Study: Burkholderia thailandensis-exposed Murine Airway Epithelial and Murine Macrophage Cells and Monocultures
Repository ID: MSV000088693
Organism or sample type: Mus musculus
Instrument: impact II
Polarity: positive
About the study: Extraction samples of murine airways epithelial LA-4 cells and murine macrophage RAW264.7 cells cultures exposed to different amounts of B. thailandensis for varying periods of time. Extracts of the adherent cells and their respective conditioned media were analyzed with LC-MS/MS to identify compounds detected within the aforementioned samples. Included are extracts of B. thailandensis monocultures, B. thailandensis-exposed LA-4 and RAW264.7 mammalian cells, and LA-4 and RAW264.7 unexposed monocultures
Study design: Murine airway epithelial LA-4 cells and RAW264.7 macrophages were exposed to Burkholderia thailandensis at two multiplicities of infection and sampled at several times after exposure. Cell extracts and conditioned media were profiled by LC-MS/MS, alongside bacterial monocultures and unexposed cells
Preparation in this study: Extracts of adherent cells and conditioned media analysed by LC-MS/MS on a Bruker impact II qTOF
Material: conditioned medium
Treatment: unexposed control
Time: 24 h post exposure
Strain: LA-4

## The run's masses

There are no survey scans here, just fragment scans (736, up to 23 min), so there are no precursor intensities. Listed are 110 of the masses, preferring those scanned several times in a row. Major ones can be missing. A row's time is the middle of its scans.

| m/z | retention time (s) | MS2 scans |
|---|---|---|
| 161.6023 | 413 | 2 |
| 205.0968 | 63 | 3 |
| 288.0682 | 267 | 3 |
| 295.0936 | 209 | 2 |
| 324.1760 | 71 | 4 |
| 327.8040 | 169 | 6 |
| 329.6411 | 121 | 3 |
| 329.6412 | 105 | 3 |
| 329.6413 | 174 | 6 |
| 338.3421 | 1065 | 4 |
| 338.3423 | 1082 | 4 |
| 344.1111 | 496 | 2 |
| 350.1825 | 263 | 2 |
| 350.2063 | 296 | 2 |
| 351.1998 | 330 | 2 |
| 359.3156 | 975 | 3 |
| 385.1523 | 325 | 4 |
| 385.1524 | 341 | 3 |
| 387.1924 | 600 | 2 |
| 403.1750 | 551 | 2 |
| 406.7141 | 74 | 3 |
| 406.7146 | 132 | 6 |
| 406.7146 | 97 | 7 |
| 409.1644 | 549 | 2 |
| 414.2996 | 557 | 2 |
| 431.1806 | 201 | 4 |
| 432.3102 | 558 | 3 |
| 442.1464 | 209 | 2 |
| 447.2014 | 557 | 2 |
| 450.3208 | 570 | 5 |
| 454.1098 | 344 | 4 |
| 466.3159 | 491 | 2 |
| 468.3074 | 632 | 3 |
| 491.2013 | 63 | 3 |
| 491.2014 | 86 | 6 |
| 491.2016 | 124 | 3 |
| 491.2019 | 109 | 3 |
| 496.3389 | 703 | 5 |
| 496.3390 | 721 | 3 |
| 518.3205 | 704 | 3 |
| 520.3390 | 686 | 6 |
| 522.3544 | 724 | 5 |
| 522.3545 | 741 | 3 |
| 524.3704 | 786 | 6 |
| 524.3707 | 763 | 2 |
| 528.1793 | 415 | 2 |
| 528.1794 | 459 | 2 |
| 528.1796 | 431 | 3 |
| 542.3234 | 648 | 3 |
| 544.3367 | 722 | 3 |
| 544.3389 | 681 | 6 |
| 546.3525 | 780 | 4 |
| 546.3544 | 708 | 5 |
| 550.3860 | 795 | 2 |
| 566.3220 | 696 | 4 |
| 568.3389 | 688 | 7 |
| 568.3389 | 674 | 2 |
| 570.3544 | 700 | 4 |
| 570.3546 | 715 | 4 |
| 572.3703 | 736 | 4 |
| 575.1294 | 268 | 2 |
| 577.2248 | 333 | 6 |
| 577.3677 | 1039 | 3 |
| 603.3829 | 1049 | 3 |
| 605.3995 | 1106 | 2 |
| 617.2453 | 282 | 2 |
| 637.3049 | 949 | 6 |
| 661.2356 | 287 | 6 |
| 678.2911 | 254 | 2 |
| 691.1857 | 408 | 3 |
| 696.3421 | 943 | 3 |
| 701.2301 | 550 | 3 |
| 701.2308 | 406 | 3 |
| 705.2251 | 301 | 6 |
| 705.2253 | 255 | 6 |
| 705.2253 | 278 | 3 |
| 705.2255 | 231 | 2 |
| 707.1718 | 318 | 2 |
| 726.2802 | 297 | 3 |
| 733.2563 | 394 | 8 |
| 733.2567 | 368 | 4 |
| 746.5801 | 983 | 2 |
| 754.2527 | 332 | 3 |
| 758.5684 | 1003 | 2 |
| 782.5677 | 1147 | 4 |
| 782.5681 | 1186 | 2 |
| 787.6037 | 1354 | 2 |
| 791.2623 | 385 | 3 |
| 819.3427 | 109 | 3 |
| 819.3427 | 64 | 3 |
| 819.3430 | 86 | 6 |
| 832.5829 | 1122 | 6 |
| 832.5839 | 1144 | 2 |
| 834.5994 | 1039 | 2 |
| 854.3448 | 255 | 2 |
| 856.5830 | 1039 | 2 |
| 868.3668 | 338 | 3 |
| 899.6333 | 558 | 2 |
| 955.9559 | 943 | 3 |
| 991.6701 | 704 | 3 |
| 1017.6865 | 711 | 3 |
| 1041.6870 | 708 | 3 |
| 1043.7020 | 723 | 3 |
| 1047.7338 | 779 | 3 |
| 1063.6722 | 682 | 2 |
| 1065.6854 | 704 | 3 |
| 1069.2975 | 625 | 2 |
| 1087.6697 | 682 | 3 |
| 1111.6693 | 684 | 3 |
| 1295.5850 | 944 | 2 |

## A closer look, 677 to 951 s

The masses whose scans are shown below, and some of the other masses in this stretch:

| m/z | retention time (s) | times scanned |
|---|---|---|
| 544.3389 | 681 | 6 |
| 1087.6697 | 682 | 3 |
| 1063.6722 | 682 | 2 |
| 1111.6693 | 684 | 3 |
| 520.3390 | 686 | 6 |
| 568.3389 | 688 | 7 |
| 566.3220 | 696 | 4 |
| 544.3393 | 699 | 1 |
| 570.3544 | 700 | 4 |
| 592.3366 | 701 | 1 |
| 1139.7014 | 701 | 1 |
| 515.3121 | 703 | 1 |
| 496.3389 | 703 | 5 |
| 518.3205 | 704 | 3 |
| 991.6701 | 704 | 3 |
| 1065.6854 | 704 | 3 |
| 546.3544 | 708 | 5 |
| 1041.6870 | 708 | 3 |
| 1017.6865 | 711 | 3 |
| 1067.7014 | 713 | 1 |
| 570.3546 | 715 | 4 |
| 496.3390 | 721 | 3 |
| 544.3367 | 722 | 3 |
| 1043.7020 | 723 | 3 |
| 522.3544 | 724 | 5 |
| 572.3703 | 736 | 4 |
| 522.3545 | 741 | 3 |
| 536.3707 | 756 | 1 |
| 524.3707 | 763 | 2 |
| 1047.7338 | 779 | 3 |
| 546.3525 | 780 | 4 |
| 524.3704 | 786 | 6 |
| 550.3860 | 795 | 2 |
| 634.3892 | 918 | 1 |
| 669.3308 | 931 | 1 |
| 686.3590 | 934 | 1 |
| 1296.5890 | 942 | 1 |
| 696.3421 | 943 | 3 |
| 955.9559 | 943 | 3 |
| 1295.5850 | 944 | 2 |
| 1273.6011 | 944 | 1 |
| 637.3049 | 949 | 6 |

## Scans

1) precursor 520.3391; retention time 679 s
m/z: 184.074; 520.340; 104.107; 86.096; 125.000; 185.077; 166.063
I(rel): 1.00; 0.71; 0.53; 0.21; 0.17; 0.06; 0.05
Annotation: [M+H]+ of LPC 18:2, C26H50NO7P (rule-based lipid annotation). The chain is known only by its carbons and double bonds.
Annotated peaks:
- 86.096 C5H12N+
- 104.107 C5H14NO+
- 125.000 C2H6O4P+
- 166.063 C5H13NO3P+
- 184.074 C5H15NO4P+
- 520.340 C26H51NO7P+ precursor

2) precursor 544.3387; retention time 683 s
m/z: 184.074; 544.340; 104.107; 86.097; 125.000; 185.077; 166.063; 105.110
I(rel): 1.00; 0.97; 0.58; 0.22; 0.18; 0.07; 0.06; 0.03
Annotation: Fragments are those of a lysophosphatidylcholine. Mass fits LPC 20:4, C28H50NO7P, as [M+H]+.
Annotated peaks:
- 86.097 C5H12N+
- 104.107 C5H14NO+
- 125.000 C2H6O4P+
- 166.063 C5H13NO3P+
- 184.074 C5H15NO4P+
- 544.340 C28H51NO7P+ precursor

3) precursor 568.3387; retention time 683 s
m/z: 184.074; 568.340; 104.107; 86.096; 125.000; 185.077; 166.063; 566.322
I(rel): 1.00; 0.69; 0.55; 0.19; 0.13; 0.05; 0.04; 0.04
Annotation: [M+H]+ of LPC 22:6, C30H50NO7P (rule-based lipid annotation).
Annotated peaks:
- 86.096 C5H12N+
- 104.107 C5H14NO+
- 125.000 C2H6O4P+
- 166.063 C5H13NO3P+
- 184.074 C5H15NO4P+
- 568.340 C30H51NO7P+ precursor

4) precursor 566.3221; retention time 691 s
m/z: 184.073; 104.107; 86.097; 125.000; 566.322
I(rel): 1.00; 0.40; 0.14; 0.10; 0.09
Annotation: Composition C28H50NNaO7P+; not identified further. Estimated probability 0.98. Likely class: Glycerophospholipids.
Annotated peaks:
- 86.097 C5H12N+
- 104.107 C5H14NO+
- 566.322 C28H50NNaO7P+ precursor

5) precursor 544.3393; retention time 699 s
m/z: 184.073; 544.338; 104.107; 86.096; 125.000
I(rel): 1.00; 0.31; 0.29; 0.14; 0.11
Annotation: Fragments are those of a lysophosphatidylcholine. Mass fits LPC 20:4, C28H50NO7P, as [M+H]+.
Annotated peaks:
- 86.096 C5H12N+
- 104.107 C5H14NO+
- 125.000 C2H6O4P+
- 184.073 C5H15NO4P+
- 544.338 C28H51NO7P+ precursor

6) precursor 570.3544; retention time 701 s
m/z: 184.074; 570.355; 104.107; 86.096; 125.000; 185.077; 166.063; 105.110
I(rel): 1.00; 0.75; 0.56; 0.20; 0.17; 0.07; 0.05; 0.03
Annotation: Fragments are those of a lysophosphatidylcholine. Mass fits LPC 22:5, C30H52NO7P, as [M+H]+.
Annotated peaks:
- 86.096 C5H12N+
- 104.107 C5H14NO+
- 125.000 C2H6O4P+
- 166.063 C5H13NO3P+
- 184.074 C5H15NO4P+
- 570.355 C30H53NO7P+ precursor

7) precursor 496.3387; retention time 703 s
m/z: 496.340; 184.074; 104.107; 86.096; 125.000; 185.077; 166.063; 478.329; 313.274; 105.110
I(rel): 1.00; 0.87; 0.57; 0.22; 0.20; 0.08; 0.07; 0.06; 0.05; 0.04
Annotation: Level 3: LPC 16:0 | C24H50NO7P | [M+H]+.
Annotated peaks:
- 86.096 C5H12N+
- 104.107 C5H14NO+
- 125.000 C2H6O4P+
- 166.063 C5H13NO3P+
- 184.074 C5H15NO4P+
- 313.274 C19H37O3+
- 478.329 C24H49NO6P+
- 496.340 C24H51NO7P+ precursor

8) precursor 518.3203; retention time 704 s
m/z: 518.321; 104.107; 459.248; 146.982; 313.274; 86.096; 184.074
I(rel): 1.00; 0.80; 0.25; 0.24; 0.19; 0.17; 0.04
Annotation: Appears at about the same time as scan 7, and together they fit one molecule, C24H50NO7P, as [M+H]+ there and [M+Na]+ here. [M+Na]+ of LPC 16:0, C24H50NO7P; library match, given at the level the spectrum supports. Belongs to lysophosphatidylcholine.
Annotated peaks:
- 86.096 C5H12N+
- 104.107 C5H14NO+
- 146.982 C2H5NaO4P+
- 313.274 C19H37O3+
- 459.248 C21H41NaO7P+
- 518.321 C24H50NNaO7P+ precursor

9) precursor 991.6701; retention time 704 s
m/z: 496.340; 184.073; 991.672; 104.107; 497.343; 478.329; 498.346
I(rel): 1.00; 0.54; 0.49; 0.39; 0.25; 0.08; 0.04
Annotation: Comes out with scan 7, and the two masses fit one molecule, C24H50NO7P, as [M+H]+ there and [2M+H]+ here. So this ion is probably C48H101N2O14P2+.
Annotated peaks:
- 104.107 C5H14NO+
- 184.073 C5H15NO4P+
- 478.329 C24H49NO6P+
- 496.340 C24H51NO7P+
- 991.672 C48H101N2O14P2+ precursor

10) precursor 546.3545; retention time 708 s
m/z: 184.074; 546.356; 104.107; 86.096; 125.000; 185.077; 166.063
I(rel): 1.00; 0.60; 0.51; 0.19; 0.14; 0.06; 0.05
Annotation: Fragments are those of a lysophosphatidylcholine. Mass fits LPC 20:3, C28H52NO7P, as [M+H]+.
Annotated peaks:
- 86.096 C5H12N+
- 104.107 C5H14NO+
- 125.000 C2H6O4P+
- 166.063 C5H13NO3P+
- 184.074 C5H15NO4P+
- 546.356 C28H53NO7P+ precursor

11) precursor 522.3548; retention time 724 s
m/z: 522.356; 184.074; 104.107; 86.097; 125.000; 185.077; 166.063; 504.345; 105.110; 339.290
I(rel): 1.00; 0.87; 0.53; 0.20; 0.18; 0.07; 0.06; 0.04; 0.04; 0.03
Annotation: Fragments are those of a lysophosphatidylcholine. Mass fits LPC 18:1, C26H52NO7P, as [M+H]+.
Annotated peaks:
- 86.097 C5H12N+
- 104.107 C5H14NO+
- 125.000 C2H6O4P+
- 166.063 C5H13NO3P+
- 184.074 C5H15NO4P+
- 504.345 C26H51NO6P+
- 522.356 C26H53NO7P+ precursor

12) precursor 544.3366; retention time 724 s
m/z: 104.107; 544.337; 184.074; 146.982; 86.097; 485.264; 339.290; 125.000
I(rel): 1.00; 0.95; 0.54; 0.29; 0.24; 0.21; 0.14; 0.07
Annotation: Comes out with scan 11, and together they fit one molecule, C26H52NO7P, as [M+H]+ there and [M+Na]+ here. C26H52NO7P, [M+Na]+: LPC 18:1 or an isomer (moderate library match). (lysophosphatidylcholine).
Annotated peaks:
- 86.097 C5H12N+
- 104.107 C5H14NO+
- 146.982 C2H5NaO4P+
- 339.290 C21H39O3+
- 485.264 C23H43NaO7P+

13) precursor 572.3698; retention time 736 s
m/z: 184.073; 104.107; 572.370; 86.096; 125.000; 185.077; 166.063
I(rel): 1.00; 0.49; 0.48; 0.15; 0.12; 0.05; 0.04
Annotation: Level 3: LPC 22:4 | C30H54NO7P | [M+H]+.
Annotated peaks:
- 86.096 C5H12N+
- 104.107 C5H14NO+
- 125.000 C2H6O4P+
- 184.073 C5H15NO4P+
- 572.370 C30H55NO7P+ precursor

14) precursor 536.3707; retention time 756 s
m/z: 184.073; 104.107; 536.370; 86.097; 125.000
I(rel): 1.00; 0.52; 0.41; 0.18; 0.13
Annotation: [M+H]+ of LPC 19:1, C27H54NO7P (rule-based lipid annotation). The chain is known only by its carbons and double bonds.
Annotated peaks:
- 86.097 C5H12N+
- 104.107 C5H14NO+
- 125.000 C2H6O4P+
- 184.073 C5H15NO4P+
- 536.370 C27H55NO7P+ precursor

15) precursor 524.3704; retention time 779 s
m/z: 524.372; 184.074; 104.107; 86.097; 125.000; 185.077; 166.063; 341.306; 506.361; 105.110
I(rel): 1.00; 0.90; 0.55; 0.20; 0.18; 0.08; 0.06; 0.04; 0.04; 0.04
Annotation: [M+H]+ of LPC 18:0, C26H54NO7P (rule-based lipid annotation).
Annotated peaks:
- 86.097 C5H12N+
- 104.107 C5H14NO+
- 125.000 C2H6O4P+
- 166.063 C5H13NO3P+
- 184.074 C5H15NO4P+
- 506.361 C26H53NO6P+
- 524.372 C26H55NO7P+ precursor

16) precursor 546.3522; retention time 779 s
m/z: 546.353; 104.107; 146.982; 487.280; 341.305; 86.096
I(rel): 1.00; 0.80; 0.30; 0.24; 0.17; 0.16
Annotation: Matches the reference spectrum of LPC 18:0: C26H54NO7P, ion [M+Na]+. Belongs to lysophosphatidylcholine.
Annotated peaks:
- 86.096 C5H12N+
- 104.107 C5H14NO+
- 146.982 C2H5NaO4P+
- 341.305 C21H41O3+
- 487.280 C23H45NaO7P+
- 546.353 C26H54NNaO7P+ precursor

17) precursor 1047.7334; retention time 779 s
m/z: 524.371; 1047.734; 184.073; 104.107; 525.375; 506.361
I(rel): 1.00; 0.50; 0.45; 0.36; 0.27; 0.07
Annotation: Elutes with scan 16, and together they fit one molecule, C26H54NO7P, as [M+Na]+ there and [2M+H]+ here. That would make the ion C52H109N2O14P2+.

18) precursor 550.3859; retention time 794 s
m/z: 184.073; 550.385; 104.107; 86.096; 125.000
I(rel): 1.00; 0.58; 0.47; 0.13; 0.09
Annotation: Fragments are those of a lysophosphatidylcholine. Mass fits LPC 20:1, C28H56NO7P, as [M+H]+.
Annotated peaks:
- 86.096 C5H12N+
- 104.107 C5H14NO+
- 125.000 C2H6O4P+
- 184.073 C5H15NO4P+
- 550.385 C28H57NO7P+ precursor

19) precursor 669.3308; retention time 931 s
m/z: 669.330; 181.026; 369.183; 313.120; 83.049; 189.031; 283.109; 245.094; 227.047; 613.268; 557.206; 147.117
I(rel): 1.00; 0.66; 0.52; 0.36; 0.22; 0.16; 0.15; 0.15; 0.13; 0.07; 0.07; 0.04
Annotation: C34H55O9P2+; most likely C34H54O9P2 as [M+H]+. No structure assigned. Estimated probability 0.82.
Annotated peaks:
- 83.049 C5H7O+
- 147.117 C11H15+
- 181.026 C5H10O5P+
- 189.031 C7H10O4P+
- 227.047 C10H12O4P+
- 245.094 C11H18O4P+
- 283.109 C14H20O4P+
- 313.120 C15H22O5P+
- 369.183 C19H30O5P+
- 557.206 C26H39O9P2+
- 613.268 C30H47O9P2+
- 669.330 C34H55O9P2+ precursor
Candidates for C34H54O9P2 [M+H]+, with the chance of each:
- COP(=O)(OCC1(CO)COP(=O)(Oc2ccc(C(C)(C)C)cc2C(C)(C)C)OC1)Oc1ccc(C(C)(C)C)cc1C(C)(C)C (in silico) (0.19)
- other (0.81)

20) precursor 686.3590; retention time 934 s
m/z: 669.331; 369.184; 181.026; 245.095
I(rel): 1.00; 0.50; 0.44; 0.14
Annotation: Appears at about the same time as scan 19, and together they fit one molecule, C34H54O9P2, as [M+H]+ there and [M+NH4]+ here. That would make the ion C34H58NO9P2+.
Annotated peaks:
- 181.026 C5H10O5P+
- 669.331 C34H55O9P2+

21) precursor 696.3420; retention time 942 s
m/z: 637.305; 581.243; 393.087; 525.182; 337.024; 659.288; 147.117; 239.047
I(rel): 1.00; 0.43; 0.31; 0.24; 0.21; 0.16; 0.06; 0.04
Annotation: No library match. Ranked ion formulas (unconfirmed): C44H46N3O5+ 0.18.

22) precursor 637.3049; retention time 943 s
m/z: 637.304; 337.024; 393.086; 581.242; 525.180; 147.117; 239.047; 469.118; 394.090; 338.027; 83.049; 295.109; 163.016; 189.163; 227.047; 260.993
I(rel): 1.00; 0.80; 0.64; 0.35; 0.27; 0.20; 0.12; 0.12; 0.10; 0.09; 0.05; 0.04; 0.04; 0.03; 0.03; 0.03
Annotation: Tentative composition C33H51O8P2+. Estimated probability 0.58.
Annotated peaks:
- 83.049 C5H7O+
- 147.117 C11H15+
- 163.016 C5H8O4P+
- 239.047 C11H12O4P+
- 295.109 C15H20O4P+
- 337.024 C11H15O8P2+
- 393.086 C15H23O8P2+
- 469.118 C21H27O8P2+
- 525.180 C25H35O8P2+
- 581.242 C29H43O8P2+
- 637.304 C33H51O8P2+ precursor
Candidates for C33H50O8P2 [M+H]+, with the chance of each:
- CC(C)(C)c1ccc(OP2(=O)OCC3(CO2)COP(=O)(Oc2ccc(C(C)(C)C)cc2C(C)(C)C)OC3)c(C(C)(C)C)c1 (0.47)
- other (0.53)

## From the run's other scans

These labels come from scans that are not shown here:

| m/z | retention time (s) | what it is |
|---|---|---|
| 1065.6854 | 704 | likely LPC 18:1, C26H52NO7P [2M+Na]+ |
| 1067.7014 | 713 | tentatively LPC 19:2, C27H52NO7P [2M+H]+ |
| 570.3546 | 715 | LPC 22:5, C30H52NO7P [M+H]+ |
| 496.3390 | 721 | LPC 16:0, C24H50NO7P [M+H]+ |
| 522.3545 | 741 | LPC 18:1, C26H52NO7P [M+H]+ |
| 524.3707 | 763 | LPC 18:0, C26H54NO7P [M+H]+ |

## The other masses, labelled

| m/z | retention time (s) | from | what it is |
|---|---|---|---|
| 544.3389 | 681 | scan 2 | LPC 20:4, C28H50NO7P [M+H]+ |
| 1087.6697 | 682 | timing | probably [2M+H]+ of the molecule that gives 544.3389 (LPC 20:4) |
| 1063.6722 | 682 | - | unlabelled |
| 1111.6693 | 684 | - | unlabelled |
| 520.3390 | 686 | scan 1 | LPC 18:2, C26H50NO7P [M+H]+ |
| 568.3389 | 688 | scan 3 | LPC 22:6, C30H50NO7P [M+H]+ |
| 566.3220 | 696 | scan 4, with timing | probably [M+Na]+ of the molecule that gives 544.3393 (LPC 20:4) |
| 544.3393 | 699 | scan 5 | LPC 20:4, C28H50NO7P [M+H]+ |
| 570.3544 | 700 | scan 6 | LPC 22:5, C30H52NO7P [M+H]+ |
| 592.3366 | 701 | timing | probably [M+Na]+ of the molecule that gives 570.3544 (LPC 22:5) |
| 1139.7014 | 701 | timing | probably [2M+H]+ of the molecule that gives 570.3544 (LPC 22:5) |
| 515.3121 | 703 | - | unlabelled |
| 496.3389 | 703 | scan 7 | LPC 16:0, C24H50NO7P [M+H]+ |
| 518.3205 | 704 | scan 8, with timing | probably [M+Na]+ of the molecule that gives 496.3389 (LPC 16:0) |
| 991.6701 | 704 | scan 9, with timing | probably [2M+H]+ of the molecule that gives 496.3389 (LPC 16:0) |
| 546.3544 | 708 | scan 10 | LPC 20:3, C28H52NO7P [M+H]+ |
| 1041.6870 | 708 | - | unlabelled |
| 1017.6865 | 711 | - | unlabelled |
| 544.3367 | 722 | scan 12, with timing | probably [M+Na]+ of the molecule that gives 522.3544 (LPC 18:1) |
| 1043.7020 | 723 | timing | probably [2M+H]+ of the molecule that gives 522.3544 (LPC 18:1) |
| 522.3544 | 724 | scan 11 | LPC 18:1, C26H52NO7P [M+H]+ |
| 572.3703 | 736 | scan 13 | LPC 22:4, C30H54NO7P [M+H]+ |
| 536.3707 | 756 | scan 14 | LPC 19:1, C27H54NO7P [M+H]+ |
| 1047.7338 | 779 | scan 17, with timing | probably [2M+H]+ of the molecule that gives 546.3525 (putatively LPC 18:0) |
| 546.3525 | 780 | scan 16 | putatively LPC 18:0, C26H54NO7P [M+Na]+ |
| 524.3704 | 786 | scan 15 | LPC 18:0, C26H54NO7P [M+H]+ |
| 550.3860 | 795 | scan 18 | LPC 20:1, C28H56NO7P [M+H]+ |
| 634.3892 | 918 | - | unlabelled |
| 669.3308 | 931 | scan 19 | probably C34H54O9P2 [M+H]+ |
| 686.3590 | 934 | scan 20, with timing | probably [M+NH4]+ of the molecule that gives 669.3308 (C34H54O9P2) |
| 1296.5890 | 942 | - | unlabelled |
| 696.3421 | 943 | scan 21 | unlabelled |
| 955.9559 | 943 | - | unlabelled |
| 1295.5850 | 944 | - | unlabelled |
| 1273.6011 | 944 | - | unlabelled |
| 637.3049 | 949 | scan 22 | tentatively C33H51O8P2+ |

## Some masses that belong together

- At 681 s, 2 masses probably come from one molecule, LPC 20:4 (C28H50NO7P): 544.3389 [M+H]+ and 1087.6697 [2M+H]+.
- At 699 s, 2 masses probably come from one molecule, LPC 20:4 (C28H50NO7P): 544.3393 [M+H]+ and 566.3220 [M+Na]+.
- At 700 s, 3 masses probably come from one molecule, LPC 22:5 (C30H52NO7P): 570.3544 [M+H]+, 592.3366 [M+Na]+ and 1139.7014 [2M+H]+.
- At 703 s, 3 masses probably come from one molecule, LPC 16:0 (C24H50NO7P): 496.3389 [M+H]+, 518.3205 [M+Na]+ and 991.6701 [2M+H]+.
- At 724 s, 3 masses probably come from one molecule, LPC 18:1 (C26H52NO7P): 522.3544 [M+H]+, 544.3367 [M+Na]+ and 1043.7020 [2M+H]+.
- At 780 s, 2 masses probably come from one molecule, putatively LPC 18:0 (C26H54NO7P): 546.3525 [M+Na]+ and 1047.7338 [2M+H]+.
- At 931 s, 2 masses probably come from one molecule, C34H54O9P2: 669.3308 [M+H]+ and 686.3590 [M+NH4]+.